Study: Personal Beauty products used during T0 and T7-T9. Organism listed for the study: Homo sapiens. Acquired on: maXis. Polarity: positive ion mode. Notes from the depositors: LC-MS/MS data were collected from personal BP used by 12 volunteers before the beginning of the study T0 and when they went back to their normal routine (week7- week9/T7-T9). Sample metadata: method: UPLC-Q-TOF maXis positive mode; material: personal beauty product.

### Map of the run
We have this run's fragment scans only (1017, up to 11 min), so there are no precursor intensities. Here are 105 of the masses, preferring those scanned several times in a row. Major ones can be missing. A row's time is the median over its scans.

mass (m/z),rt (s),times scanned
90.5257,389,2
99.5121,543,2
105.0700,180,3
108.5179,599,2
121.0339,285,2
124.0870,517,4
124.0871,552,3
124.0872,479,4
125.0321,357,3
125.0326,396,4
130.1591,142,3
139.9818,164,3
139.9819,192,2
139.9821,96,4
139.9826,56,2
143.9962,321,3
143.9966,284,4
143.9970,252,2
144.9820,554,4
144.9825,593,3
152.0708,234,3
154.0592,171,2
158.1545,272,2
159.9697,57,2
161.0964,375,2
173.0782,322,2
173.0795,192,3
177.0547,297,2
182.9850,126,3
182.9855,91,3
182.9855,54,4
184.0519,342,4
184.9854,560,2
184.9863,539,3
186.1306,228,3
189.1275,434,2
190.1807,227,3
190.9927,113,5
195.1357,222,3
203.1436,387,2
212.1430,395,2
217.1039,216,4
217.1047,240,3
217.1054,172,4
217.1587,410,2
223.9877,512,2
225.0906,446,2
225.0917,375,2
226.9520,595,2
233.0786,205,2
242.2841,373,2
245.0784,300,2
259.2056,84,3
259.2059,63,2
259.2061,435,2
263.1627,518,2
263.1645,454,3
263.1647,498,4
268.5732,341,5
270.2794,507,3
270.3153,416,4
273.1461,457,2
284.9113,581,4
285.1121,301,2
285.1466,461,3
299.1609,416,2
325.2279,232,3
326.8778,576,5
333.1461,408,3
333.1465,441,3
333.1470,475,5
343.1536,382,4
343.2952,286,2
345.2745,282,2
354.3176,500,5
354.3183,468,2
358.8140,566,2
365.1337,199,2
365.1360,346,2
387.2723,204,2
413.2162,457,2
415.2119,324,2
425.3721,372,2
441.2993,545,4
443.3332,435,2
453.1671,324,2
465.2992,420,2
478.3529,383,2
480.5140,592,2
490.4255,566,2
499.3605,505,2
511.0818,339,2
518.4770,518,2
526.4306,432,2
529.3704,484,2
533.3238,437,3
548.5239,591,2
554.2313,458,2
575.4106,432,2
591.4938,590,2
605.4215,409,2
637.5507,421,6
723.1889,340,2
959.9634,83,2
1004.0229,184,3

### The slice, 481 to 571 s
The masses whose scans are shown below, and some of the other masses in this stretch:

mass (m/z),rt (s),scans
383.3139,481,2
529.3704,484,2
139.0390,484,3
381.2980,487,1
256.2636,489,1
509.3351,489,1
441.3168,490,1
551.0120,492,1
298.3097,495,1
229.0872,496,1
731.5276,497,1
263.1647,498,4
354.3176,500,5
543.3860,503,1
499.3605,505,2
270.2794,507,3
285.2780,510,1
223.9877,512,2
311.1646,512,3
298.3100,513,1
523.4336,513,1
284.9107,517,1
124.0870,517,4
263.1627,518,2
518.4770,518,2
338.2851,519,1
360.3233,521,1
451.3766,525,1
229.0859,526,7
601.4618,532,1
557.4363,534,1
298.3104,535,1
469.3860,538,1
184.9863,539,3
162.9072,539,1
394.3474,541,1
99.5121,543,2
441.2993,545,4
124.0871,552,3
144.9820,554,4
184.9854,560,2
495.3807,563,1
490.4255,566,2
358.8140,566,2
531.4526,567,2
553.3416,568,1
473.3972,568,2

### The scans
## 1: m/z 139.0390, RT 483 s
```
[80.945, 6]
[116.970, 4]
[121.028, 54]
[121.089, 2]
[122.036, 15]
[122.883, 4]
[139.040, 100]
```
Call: Ion C7H7O3+, likely [M+H]+ of C7H6O3; structure open. Confidence 0.95.
Annotated peaks: m/z 139.040 C7H7O3+ precursor; m/z 121.028 C7H5O2+
Chance of each structure for C7H6O3 [M+H]+: Salicylic acid, O=C(O)c1ccccc1O (0.25); 4-Hydroxybenzoic acid, O=C(O)c1ccc(O)cc1 (0.09); not listed (0.66)

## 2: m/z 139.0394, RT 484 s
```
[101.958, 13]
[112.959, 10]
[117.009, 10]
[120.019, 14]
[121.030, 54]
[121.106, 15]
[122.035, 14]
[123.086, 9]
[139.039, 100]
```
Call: Ion C7H7O3+, likely [M+H]+ of C7H6O3; structure open.

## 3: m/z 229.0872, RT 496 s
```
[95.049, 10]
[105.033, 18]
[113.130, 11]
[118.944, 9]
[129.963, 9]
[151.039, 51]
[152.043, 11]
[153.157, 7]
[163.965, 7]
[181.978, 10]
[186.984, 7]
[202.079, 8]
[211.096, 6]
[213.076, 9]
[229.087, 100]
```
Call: Ion C14H13O3+, likely [M+H]+ of C14H12O3; structure open.

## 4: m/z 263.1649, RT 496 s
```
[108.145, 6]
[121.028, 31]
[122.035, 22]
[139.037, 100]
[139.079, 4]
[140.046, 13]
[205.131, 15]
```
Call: Tentative composition C16H23O3+. A better scan would help confirm this. Much of the strong signal is not assigned to this ion.

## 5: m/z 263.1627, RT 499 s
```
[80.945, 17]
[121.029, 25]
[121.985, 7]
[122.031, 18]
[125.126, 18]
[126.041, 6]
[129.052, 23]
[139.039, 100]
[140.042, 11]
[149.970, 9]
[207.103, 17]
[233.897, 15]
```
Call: Tentative composition C16H23O3+. A better scan would help confirm this. Confidence 0.69.
Annotated peaks: m/z 207.103 C12H15O3+; m/z 139.039 C7H7O3+; m/z 121.029 C7H5O2+

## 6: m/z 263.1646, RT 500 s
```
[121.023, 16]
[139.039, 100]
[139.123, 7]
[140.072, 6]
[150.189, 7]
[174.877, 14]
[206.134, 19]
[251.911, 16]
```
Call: Tentative composition C16H23O3+. Confidence 0.65.
Annotated peaks: m/z 139.039 C7H7O3+
Chance of each structure for C16H22O3 [M+H]+: ethyl 4-hept-6-enoxybenzoate, C=CCCCCCOc1ccc(C(=O)OCC)cc1 (0.08); [(E)-non-2-enyl] 4-hydroxybenzoate, CCCCCCC=CCOC(=O)c1ccc(O)cc1 (0.03); CC(C)=CCCC(C)=CCc1c(O)cc(C)oc1=O (0.03); not listed (0.86)

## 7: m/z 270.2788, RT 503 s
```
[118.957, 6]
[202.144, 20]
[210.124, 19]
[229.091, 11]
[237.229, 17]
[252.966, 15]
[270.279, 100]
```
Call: Tentative composition C17H36NO+. A better scan would help confirm this.

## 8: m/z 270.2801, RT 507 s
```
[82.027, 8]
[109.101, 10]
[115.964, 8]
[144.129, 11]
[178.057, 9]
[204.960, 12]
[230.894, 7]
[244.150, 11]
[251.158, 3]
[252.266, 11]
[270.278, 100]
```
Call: Tentative composition C17H36NO+. A better scan would help confirm this.

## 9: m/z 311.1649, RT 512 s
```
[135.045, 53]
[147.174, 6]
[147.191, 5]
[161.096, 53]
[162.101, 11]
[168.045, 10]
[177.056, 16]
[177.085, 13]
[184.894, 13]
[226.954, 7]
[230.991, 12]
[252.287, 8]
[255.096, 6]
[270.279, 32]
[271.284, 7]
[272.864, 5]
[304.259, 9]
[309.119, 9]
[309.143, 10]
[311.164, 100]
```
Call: Likely Avobenzone, COc1ccc(C(=O)CC(=O)c2ccc(C(C)(C)C)cc2)cc1 (C20H22O3, [M+H]+).

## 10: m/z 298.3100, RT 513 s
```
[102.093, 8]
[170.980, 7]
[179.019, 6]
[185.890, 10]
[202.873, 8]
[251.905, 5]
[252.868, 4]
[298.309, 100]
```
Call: Tentative composition C19H40NO+.

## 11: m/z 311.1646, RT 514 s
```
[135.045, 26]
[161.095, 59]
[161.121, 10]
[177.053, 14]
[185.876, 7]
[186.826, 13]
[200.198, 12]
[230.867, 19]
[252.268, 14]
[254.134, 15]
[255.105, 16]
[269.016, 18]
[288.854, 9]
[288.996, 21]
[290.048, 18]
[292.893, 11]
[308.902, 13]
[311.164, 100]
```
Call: Tentatively Avobenzone, COc1ccc(C(=O)CC(=O)c2ccc(C(C)(C)C)cc2)cc1 (C20H22O3, [M+H]+).

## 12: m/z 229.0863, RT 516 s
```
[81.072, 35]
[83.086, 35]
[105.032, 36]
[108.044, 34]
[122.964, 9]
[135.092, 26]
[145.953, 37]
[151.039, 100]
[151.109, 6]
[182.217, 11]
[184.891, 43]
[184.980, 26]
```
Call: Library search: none. No formula scored well. Neutral losses: C6H6 to 151.039.

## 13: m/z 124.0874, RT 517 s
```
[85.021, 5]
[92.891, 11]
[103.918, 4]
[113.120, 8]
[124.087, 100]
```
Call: Tentative composition C6H10N3+. A better scan would help confirm this.

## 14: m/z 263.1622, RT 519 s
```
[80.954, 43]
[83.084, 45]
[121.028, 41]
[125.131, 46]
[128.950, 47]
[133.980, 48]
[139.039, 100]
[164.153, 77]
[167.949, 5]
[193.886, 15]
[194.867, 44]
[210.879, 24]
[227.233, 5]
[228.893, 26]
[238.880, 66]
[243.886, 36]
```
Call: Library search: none. No formula scored well.

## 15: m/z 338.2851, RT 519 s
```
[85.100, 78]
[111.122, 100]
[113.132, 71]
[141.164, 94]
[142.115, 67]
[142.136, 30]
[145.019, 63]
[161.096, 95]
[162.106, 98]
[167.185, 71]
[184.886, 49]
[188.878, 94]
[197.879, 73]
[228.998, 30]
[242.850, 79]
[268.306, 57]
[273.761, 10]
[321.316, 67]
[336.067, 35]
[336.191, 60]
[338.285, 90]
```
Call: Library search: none. No formula scored well.

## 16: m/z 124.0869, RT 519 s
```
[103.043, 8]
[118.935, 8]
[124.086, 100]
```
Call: Tentative composition C6H10N3+. A better scan would help confirm this.

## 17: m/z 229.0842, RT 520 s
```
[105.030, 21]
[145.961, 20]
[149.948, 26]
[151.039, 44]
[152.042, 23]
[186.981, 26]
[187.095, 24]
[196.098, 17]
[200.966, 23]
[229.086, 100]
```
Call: Tentative composition C14H13O3+. A better scan would help confirm this. Much of the strong signal is not assigned to this ion.

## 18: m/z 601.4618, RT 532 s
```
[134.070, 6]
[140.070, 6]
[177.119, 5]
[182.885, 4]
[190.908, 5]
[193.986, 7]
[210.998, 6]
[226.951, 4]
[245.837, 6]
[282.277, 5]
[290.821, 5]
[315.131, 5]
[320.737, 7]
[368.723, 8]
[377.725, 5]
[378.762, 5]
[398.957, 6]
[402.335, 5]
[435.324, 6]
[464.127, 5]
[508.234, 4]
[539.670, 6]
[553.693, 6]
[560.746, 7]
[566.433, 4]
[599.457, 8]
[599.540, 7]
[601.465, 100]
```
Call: Tentative composition C32H66NaO8+. This ion alone may not settle the call.

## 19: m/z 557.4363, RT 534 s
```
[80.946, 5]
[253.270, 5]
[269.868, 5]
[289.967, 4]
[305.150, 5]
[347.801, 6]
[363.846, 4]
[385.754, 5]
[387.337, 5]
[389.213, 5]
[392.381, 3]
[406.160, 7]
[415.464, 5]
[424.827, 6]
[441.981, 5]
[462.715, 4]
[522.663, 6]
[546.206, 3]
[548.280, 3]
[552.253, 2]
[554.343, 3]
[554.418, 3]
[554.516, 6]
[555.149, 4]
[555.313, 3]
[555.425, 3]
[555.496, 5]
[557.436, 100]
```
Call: Tentative composition C30H62NaO7+. This ion alone may not settle the call.

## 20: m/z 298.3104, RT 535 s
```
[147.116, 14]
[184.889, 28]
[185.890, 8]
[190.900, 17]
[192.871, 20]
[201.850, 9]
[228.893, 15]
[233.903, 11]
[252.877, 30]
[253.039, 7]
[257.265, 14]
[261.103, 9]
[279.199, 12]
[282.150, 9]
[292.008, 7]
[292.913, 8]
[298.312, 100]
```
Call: Tentative composition C19H40NO+. Much of the strong signal is not assigned to this ion.

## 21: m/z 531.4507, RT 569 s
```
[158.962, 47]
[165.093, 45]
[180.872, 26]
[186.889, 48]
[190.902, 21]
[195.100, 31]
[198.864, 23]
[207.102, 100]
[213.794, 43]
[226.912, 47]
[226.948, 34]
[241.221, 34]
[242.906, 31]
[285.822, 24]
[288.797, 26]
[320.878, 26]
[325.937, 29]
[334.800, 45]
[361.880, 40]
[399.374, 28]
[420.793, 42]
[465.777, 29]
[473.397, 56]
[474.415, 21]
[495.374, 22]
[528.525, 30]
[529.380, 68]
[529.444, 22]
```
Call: Tentative composition C33H59N2O3+. This ion alone may not settle the call. Much of the strong signal is not assigned to this ion.

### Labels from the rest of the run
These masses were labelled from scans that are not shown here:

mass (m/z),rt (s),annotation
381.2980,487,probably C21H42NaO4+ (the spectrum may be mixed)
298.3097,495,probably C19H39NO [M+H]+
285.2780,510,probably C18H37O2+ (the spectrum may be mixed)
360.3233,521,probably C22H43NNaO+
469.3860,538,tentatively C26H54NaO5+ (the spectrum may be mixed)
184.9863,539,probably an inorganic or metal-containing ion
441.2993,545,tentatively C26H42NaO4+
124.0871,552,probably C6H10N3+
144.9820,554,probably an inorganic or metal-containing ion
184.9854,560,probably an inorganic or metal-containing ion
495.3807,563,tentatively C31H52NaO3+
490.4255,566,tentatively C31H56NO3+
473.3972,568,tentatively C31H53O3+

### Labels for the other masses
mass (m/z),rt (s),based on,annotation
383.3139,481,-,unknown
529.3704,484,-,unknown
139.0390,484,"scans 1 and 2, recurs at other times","probably C7H6O3 [M+H]+ (perhaps background, or a peak's tail)"
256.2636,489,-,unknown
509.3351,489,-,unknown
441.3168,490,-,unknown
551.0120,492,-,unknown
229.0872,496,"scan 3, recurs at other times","probably C14H12O3 [M+H]+ (perhaps background, or a peak's tail)"
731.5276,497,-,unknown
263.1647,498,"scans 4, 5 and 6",tentatively C16H23O3+ (the spectrum may be mixed)
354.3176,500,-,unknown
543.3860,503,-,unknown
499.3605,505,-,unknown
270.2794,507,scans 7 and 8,tentatively C17H36NO+
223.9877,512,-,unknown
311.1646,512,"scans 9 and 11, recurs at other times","likely Avobenzone, C20H22O3 [M+H]+ (perhaps background, or a peak's tail)"
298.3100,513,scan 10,tentatively C19H40NO+
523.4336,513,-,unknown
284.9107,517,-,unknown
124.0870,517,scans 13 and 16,tentatively C6H10N3+
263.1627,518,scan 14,unknown
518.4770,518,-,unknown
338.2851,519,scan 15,unknown
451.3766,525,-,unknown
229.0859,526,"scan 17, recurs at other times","tentatively C14H13O3+ (the spectrum may be mixed) (perhaps background, or a peak's tail)"
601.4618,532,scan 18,tentatively C32H66NaO8+
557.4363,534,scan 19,tentatively C30H62NaO7+
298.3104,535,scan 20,tentatively C19H40NO+ (the spectrum may be mixed)
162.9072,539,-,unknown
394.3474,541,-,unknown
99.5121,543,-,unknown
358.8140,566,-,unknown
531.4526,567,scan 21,tentatively C33H59N2O3+ (the spectrum may be mixed)
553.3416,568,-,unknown